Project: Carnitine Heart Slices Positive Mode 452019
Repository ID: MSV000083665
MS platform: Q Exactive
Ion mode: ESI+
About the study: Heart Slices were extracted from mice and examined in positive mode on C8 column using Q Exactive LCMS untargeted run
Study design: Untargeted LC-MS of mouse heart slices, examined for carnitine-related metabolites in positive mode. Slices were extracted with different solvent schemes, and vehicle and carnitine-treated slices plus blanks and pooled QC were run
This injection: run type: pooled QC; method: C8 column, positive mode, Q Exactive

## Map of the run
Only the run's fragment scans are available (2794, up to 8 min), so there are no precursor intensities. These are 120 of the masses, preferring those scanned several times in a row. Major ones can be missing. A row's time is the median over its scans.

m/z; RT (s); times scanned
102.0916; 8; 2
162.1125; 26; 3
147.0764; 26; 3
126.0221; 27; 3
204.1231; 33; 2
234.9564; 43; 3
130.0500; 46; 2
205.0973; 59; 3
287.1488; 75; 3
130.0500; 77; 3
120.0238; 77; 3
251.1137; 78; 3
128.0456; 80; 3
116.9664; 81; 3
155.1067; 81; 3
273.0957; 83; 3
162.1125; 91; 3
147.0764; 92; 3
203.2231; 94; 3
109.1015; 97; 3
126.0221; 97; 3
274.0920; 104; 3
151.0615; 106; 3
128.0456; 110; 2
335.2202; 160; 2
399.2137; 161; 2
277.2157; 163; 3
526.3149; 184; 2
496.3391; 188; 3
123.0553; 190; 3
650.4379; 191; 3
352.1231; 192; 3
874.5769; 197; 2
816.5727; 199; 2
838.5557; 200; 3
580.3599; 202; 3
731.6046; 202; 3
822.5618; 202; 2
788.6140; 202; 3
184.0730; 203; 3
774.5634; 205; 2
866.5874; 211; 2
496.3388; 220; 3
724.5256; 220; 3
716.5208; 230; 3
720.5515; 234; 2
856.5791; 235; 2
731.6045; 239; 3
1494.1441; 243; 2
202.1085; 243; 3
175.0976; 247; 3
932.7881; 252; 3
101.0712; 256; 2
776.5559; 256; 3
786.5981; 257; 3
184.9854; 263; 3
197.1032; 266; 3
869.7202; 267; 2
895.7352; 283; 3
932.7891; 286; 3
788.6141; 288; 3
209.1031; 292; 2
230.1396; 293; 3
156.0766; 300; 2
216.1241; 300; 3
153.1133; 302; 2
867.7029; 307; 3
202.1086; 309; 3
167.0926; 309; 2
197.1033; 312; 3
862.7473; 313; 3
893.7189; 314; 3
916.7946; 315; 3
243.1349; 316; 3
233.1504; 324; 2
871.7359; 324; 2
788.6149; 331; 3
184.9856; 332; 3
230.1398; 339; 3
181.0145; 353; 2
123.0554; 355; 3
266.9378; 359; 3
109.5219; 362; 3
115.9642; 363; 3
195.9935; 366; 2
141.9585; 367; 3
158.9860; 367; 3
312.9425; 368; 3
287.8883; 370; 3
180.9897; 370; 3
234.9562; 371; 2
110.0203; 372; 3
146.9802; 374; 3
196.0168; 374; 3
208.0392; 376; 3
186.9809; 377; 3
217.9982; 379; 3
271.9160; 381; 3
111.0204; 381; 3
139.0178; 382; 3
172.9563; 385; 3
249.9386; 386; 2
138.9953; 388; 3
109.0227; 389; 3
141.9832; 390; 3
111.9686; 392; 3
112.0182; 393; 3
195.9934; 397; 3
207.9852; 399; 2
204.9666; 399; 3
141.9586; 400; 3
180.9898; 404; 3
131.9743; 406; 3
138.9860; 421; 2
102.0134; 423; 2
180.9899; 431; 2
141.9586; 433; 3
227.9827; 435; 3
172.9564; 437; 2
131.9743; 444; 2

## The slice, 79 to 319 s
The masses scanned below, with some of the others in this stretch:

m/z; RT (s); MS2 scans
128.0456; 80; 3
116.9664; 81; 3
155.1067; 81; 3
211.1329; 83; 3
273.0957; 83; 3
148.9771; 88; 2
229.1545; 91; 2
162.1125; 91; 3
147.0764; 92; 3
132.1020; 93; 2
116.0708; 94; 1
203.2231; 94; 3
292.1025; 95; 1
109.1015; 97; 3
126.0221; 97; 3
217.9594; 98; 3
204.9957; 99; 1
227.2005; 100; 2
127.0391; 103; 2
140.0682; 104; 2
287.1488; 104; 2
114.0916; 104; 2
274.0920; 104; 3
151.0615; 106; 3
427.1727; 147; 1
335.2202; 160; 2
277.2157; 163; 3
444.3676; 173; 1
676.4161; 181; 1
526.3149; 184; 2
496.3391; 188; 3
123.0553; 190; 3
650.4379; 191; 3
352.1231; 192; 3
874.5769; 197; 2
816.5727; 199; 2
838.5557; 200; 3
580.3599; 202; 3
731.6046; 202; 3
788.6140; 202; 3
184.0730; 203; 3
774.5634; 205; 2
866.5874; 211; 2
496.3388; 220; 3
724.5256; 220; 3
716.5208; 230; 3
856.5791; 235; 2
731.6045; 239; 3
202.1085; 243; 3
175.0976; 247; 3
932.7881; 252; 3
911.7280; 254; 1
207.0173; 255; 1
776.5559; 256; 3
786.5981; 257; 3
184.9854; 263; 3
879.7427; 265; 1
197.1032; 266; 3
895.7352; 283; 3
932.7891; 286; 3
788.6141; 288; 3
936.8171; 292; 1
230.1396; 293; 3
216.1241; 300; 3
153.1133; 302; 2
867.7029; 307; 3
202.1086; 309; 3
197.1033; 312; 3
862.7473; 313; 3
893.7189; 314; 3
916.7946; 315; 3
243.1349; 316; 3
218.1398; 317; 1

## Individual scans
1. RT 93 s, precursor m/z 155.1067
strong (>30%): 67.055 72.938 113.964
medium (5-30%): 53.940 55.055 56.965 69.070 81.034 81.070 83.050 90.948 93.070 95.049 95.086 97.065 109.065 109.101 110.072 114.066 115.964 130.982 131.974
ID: Likely formula C9H14O2 ([M+H]+, ion C9H15O2+). Some main peaks are unassigned, so the spectrum may be mixed.

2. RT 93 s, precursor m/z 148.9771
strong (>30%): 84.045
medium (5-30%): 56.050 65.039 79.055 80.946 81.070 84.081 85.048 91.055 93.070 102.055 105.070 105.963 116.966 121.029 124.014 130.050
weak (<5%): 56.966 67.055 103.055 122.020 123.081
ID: Not annotated.

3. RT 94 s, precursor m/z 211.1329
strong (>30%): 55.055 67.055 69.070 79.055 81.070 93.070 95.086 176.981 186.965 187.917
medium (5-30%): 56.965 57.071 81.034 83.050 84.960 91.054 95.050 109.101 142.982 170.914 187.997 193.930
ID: Best ion formula, uncertain: C12H19O3+.
Peaks:
55.055 C4H7+
57.071 C4H9+
67.055 C5H7+
69.070 C5H9+
79.055 C6H7+
81.034 C5H5O+
81.070 C6H9+
83.050 C5H7O+
91.054 C7H7+
93.070 C7H9+
95.050 C6H7O+
95.086 C7H11+
109.101 C8H13+

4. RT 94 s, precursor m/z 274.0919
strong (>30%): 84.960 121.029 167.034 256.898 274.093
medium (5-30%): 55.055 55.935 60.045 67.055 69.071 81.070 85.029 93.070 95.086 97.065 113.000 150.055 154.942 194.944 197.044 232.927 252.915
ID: [M+H-H2O]+ of C11H17NO8; a weak lead is 5-N-Acetyl-2-deoxy-2,3-didehydro-neuraminic acid, CC(=O)NC1C(O)C=C(C(=O)O)OC1C(O)C(O)CO or something close to it.
Ranked candidates:
5-N-Acetyl-2-deoxy-2,3-didehydro-neuraminic acid, CC(=O)NC1C(O)C=C(C(=O)O)OC1C(O)C(O)CO as [M+H-H2O]+: 0.41
N-acetylneuraminate, CC(=O)NC1C(O)CC(O)(C(=O)O)OC1C(O)C(O)CO as [M+H-2H2O]+: 0.24
CC(=O)NC1C2CC(O)(OC1C(O)C(O)CO)C(=O)O2 as [M+H-H2O]+: 0.07
none of these: 0.28
Peaks:
55.055 C4H7+
60.045 C2H6NO+
67.055 C5H7+
69.071 C5H9+
81.070 C6H9+
85.029 C4H5O2+
93.070 C7H9+
95.086 C7H11+
97.065 C6H9O+
121.029 C7H5O2+
150.055 C8H8NO2+
167.034 C8H7O4+
197.044 C9H9O5+ (C2H7NO2 lost)
274.093 C11H16NO7+ (precursor)

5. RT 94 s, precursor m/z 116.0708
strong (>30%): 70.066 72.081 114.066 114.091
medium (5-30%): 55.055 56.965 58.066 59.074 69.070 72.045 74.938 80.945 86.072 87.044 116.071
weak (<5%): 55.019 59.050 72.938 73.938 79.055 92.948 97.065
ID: Composition C5H10NO2+; not identified further.

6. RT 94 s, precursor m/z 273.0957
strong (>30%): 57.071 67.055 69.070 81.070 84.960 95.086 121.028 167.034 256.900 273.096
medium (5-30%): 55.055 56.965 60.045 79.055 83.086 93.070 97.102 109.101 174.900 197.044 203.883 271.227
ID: By mass alone: 109.101 C8H13+, 97.102 C7H13+, 95.086 C7H11+, 93.070 C7H9+, 83.086 C6H11+, 81.070 C6H9+, 79.055 C6H7+, 69.070 C5H9+, 67.055 C5H7+, 60.045 C2H6NO+, 57.071 C4H9+, 55.055 C4H7+.

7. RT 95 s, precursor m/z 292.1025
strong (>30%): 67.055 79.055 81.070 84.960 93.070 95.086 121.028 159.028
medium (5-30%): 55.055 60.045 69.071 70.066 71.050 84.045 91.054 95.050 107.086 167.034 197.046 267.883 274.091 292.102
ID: Likely formula C11H17NO8 ([M+H]+, ion C11H18NO8+).
Ranked candidates:
5-N-Acetyl-2-deoxy-2,3-didehydro-neuraminic acid, CC(=O)NC1C(O)C=C(C(=O)O)OC1C(O)C(O)CO as [M+H]+: 0.47
N-acetylneuraminate, CC(=O)NC1C(O)CC(O)(C(=O)O)OC1C(O)C(O)CO as [M+H-H2O]+: 0.09
CC(=O)NC1C2CC(O)(OC1C(O)C(O)CO)C(=O)O2 as [M+H]+: 0.03
none of these: 0.41
Peaks:
55.055 C4H7+
60.045 C2H6NO+
67.055 C5H7+
69.071 C5H9+
70.066 C4H8N+
71.050 C4H7O+
79.055 C6H7+
81.070 C6H9+
84.045 C4H6NO+
91.054 C7H7+
93.070 C7H9+
95.050 C6H7O+
95.086 C7H11+
107.086 C8H11+
121.028 C7H5O2+
167.034 C8H7O4+
197.046 C9H9O5+
292.102 C11H18NO8+ (precursor)

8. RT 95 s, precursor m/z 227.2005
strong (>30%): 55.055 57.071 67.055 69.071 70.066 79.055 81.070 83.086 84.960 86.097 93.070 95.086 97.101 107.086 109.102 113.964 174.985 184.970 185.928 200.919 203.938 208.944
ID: By mass alone: 109.102 C8H13+, 97.101 C7H13+, 95.086 C7H11+, 83.086 C6H11+, 81.070 C6H9+, 69.071 C5H9+, 67.055 C5H7+, 57.071 C4H9+, 55.055 C4H7+.

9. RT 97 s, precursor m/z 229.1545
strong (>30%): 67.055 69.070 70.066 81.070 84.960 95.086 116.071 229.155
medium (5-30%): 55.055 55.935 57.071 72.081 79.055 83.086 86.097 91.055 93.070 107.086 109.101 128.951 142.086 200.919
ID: Best ion formula, uncertain: C11H21N2O3+. A better scan would help confirm this.
Peaks:
55.055 C4H7+
57.071 C4H9+
67.055 C5H7+
69.070 C5H9+
70.066 C4H8N+
72.081 C4H10N+
79.055 C6H7+
81.070 C6H9+
83.086 C6H11+
86.097 C5H12N+
91.055 C7H7+
93.070 C7H9+
95.086 C7H11+
107.086 C8H11+
109.101 C8H13+
116.071 C5H10NO2+
142.086 C7H12NO2+ (C4H9NO lost)
229.155 C11H21N2O3+ (precursor)

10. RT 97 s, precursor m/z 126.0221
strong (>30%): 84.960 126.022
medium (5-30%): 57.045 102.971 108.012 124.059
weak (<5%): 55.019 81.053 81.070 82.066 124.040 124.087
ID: Composition C2H8NO3S+; not identified further. Some main peaks are unassigned, so the spectrum may be mixed.

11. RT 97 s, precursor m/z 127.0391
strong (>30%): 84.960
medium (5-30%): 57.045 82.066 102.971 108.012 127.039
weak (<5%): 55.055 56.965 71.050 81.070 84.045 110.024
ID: Best ion formula, uncertain: C6H7O3+. This spectrum alone may not be enough to confirm it. Some main peaks are unassigned, so the spectrum may be mixed.

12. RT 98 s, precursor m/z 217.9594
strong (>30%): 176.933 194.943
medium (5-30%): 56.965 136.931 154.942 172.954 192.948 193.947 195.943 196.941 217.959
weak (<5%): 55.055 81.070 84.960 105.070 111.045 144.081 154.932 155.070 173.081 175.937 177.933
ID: Reads as inorganic or metal-containing ion.

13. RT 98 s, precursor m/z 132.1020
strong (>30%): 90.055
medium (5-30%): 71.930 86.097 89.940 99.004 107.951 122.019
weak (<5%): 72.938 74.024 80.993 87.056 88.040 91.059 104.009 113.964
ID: Likely formula C6H13NO2 ([M+H]+, ion C6H14NO2+). A better scan would help confirm this.
Ranked candidates for C6H13NO2 [M+H]+:
Leucine, CC(C)CC(N)C(=O)O: 0.10
2-(propan-2-ylamino)propanoic acid, CC(C)NC(C)C(=O)O: 0.03
none of these: 0.87
Peaks:
74.024 C2H4NO2+ (C4H10 lost)
86.097 C5H12N+ (CH2O2 lost)
90.055 C3H8NO2+ (C3H6 lost)

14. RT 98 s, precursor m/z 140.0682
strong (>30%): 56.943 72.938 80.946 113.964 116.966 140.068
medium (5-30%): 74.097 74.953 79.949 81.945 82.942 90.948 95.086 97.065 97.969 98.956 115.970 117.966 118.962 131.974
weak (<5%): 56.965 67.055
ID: Reads as inorganic or metal-containing ion.

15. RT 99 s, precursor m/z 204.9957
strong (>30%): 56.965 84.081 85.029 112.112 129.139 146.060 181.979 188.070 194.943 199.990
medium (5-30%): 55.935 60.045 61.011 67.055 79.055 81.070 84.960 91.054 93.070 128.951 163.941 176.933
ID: Unknown.

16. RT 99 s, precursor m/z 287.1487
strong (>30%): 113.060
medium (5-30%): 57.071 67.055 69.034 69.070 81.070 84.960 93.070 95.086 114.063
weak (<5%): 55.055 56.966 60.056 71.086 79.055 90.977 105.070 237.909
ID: [M+H]+ of C14H22O6; best candidate, uncertain: C=C(C)C(=O)OCCOCCOCCOC(=O)C(=C)C.
Ranked candidates for C14H22O6 [M+H]+:
C=C(C)C(=O)OCCOCCOCCOC(=O)C(=C)C: 0.70
none of these: 0.30
Peaks:
57.071 C4H9+
67.055 C5H7+
69.034 C4H5O+
69.070 C5H9+
81.070 C6H9+
93.070 C7H9+
95.086 C7H11+
113.060 C6H9O2+

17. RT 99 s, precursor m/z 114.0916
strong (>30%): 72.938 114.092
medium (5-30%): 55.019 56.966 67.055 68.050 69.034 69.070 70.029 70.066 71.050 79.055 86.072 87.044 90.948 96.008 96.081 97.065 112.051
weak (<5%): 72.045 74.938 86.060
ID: Likely formula C6H11NO ([M+H]+, ion C6H12NO+).

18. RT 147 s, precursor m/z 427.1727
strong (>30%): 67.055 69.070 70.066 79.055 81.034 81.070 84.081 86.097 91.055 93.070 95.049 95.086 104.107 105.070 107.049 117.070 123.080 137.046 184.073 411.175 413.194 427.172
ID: By mass alone: 117.070 C9H9+, 105.070 C8H9+, 104.107 C5H14NO+, 95.086 C7H11+, 95.049 C6H7O+, 93.070 C7H9+, 91.055 C7H7+, 86.097 C5H12N+, 84.081 C5H10N+, 81.070 C6H9+, 81.034 C5H5O+, 79.055 C6H7+, 70.066 C4H8N+, 69.070 C5H9+, 67.055 C5H7+. Possible markers: 104.107 (choline), 91.055 (benzyl or tropylium), 84.081 (lysine or pipecolate immonium).

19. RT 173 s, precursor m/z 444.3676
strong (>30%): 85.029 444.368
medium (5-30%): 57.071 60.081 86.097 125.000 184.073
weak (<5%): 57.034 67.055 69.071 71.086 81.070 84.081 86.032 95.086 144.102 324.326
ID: acylcarnitine; CAR 18:0;O; C25H49NO5; [M+H]+. Only the carbons, unsaturation and extra oxygens of the chain are known.
Peaks:
57.071 C4H9+
60.081 C3H10N+
69.071 C5H9+
81.070 C6H9+
85.029 C4H5O2+
86.097 C5H12N+
444.368 C25H50NO5+ (precursor)

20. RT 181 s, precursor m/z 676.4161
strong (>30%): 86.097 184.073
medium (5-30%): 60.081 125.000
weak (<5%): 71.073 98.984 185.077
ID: A weak lead: PC 26:3;O2, C34H62NO10P, [M+H]+.
Peaks:
60.081 C3H10N+
86.097 C5H12N+
125.000 C2H6O4P+
184.073 C5H15NO4P+

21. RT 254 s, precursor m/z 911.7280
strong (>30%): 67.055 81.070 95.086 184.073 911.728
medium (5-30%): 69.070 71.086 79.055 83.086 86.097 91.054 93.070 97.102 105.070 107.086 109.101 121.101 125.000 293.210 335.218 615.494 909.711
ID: By mass alone: 121.101 C9H13+, 109.101 C8H13+, 107.086 C8H11+, 105.070 C8H9+, 97.102 C7H13+, 95.086 C7H11+, 93.070 C7H9+, 91.054 C7H7+, 86.097 C5H12N+, 83.086 C6H11+, 81.070 C6H9+, 79.055 C6H7+, 71.086 C5H11+, 69.070 C5H9+, 67.055 C5H7+. Possible markers: 91.054 (benzyl or tropylium).

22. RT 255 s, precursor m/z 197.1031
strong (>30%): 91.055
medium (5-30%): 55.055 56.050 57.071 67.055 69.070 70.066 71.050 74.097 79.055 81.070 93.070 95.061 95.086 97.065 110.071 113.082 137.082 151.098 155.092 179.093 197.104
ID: Likely formula C8H12N4O2 ([M+H]+, ion C8H13N4O2+). A better scan would help confirm this.
Peaks:
55.055 C4H7+
56.050 C3H6N+
57.071 C4H9+
67.055 C5H7+
69.070 C5H9+
70.066 C4H8N+
71.050 C4H7O+
79.055 C6H7+
81.070 C6H9+
95.061 C5H7N2+
97.065 C6H9O+
110.071 C5H8N3+ (C3H5NO2 lost)
113.082 C4H9N4+ (C4H4O2 lost)
137.082 C6H9N4+ (C2H4O2 lost)
151.098 C7H11N4+ (CH2O2 lost)
155.092 C6H11N4O+ (C2H2O lost)
179.093 C8H11N4O+ (H2O lost)
197.104 C8H13N4O2+ (precursor)

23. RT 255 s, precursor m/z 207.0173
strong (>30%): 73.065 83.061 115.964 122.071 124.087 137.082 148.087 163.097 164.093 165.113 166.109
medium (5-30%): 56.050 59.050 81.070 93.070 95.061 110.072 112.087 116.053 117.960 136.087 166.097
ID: By mass alone: 95.061 C5H7N2+, 83.061 C4H7N2+, 59.050 C3H7O+, 56.050 C3H6N+.

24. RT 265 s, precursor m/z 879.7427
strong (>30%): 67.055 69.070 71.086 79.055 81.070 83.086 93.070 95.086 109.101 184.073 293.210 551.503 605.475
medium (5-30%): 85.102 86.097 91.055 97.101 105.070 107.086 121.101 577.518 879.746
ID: By mass alone: 121.101 C9H13+, 109.101 C8H13+, 107.086 C8H11+, 105.070 C8H9+, 97.101 C7H13+, 95.086 C7H11+, 93.070 C7H9+, 91.055 C7H7+, 86.097 C5H12N+, 85.102 C6H13+, 83.086 C6H11+, 81.070 C6H9+, 79.055 C6H7+, 71.086 C5H11+, 69.070 C5H9+, 67.055 C5H7+. Possible markers: 91.055 (benzyl or tropylium).

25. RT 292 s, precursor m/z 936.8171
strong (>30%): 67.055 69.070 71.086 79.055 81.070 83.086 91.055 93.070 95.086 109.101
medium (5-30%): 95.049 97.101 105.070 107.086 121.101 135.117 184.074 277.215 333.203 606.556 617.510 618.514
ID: By mass alone: 135.117 C10H15+, 121.101 C9H13+, 109.101 C8H13+, 107.086 C8H11+, 105.070 C8H9+, 97.101 C7H13+, 95.086 C7H11+, 95.049 C6H7O+, 93.070 C7H9+, 91.055 C7H7+, 83.086 C6H11+, 81.070 C6H9+, 79.055 C6H7+, 71.086 C5H11+, 69.070 C5H9+, 67.055 C5H7+. Possible markers: 91.055 (benzyl or tropylium).

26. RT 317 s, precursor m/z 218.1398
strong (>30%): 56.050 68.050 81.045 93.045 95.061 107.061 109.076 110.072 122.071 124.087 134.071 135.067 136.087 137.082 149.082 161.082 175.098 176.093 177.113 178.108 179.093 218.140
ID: Best ion formula, uncertain: C11H16N5+. This spectrum alone may not be enough to confirm it.
Peaks:
56.050 C3H6N+
68.050 C4H6N+
81.045 C4H5N2+
93.045 C5H5N2+
95.061 C5H7N2+
107.061 C6H7N2+
109.076 C6H9N2+
110.072 C5H8N3+
122.071 C6H8N3+ (C5H8N2 lost)
124.087 C6H10N3+ (C5H6N2 lost)
134.071 C7H8N3+ (C4H8N2 lost)
135.067 C6H7N4+ (C5H9N lost)
136.087 C7H10N3+ (C4H6N2 lost)
137.082 C6H9N4+ (C5H7N lost)
149.082 C7H9N4+ (C4H7N lost)
161.082 C8H9N4+ (C3H7N lost)
175.098 C9H11N4+ (C2H5N lost)
176.093 C8H10N5+ (C3H6 lost)
178.108 C8H12N5+ (C3H4 lost)
218.140 C11H16N5+ (precursor)

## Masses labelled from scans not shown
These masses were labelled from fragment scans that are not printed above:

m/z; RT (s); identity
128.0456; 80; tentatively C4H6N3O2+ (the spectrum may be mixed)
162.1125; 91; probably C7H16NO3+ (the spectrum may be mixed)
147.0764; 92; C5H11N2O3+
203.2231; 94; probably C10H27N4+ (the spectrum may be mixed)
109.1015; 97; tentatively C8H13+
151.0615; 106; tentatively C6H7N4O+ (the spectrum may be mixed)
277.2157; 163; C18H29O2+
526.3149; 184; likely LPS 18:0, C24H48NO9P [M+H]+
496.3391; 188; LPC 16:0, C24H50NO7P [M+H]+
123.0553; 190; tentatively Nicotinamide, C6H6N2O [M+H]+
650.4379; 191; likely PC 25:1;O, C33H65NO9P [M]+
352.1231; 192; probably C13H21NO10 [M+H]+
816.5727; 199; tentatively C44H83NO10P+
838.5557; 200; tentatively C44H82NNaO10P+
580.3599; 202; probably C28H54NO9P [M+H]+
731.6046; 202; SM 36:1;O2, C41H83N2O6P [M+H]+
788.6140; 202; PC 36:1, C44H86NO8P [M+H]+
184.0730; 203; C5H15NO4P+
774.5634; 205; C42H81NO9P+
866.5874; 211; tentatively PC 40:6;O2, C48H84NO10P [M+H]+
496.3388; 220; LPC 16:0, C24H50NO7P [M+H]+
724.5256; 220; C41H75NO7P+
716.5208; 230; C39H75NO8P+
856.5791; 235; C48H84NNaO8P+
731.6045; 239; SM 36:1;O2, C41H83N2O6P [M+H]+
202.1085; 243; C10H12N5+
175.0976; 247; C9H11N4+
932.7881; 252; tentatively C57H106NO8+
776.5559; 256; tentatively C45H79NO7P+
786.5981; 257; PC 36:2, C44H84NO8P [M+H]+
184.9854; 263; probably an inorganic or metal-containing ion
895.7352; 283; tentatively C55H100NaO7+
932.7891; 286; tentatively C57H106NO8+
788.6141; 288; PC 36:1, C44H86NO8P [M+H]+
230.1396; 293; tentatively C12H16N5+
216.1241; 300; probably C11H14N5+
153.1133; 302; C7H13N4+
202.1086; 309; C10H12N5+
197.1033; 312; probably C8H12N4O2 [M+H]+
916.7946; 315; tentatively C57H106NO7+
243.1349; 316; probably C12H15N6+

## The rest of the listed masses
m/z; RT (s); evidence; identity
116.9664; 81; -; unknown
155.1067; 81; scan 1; probably C9H14O2 [M+H]+ (the spectrum may be mixed)
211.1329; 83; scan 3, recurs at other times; tentatively C12H19O3+ (perhaps background, or a peak's tail)
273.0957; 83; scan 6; unknown
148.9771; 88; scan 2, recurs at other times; unknown (perhaps background, or a peak's tail)
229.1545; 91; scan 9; tentatively C11H21N2O3+
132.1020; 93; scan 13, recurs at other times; probably C6H13NO2 [M+H]+ (perhaps background, or a peak's tail)
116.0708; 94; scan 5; probably C5H10NO2+
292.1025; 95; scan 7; probably C11H17NO8 [M+H]+
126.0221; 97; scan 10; probably C2H8NO3S+ (the spectrum may be mixed)
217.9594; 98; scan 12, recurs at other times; probably an inorganic or metal-containing ion (perhaps background, or a peak's tail)
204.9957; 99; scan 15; unknown
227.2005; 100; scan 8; unknown
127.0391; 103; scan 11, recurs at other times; tentatively C6H7O3+ (the spectrum may be mixed) (perhaps background, or a peak's tail)
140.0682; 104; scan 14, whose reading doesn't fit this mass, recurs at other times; unknown (perhaps background, or a peak's tail)
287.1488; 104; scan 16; tentatively C=C(C)C(=O)OCCOCCOCCOC(=O)C(=C)C, C14H22O6 [M+H]+, usually a lab contaminant
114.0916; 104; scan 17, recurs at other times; probably C6H11NO [M+H]+ (perhaps background, or a peak's tail)
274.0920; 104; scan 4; tentatively 5-N-Acetyl-2-deoxy-2,3-didehydro-neuraminic acid or an isomer, C11H17NO8 [M+H-H2O]+
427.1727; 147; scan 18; unknown
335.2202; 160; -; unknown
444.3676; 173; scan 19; CAR 18:0;O, C25H49NO5 [M+H]+
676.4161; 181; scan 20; tentatively PC 26:3;O2, C34H62NO10P [M+H]+
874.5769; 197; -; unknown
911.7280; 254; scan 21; unknown
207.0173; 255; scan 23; unknown
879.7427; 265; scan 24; unknown
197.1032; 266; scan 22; probably C8H12N4O2 [M+H]+
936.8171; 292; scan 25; unknown
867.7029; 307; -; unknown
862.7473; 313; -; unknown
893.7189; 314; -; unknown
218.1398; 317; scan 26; tentatively C11H16N5+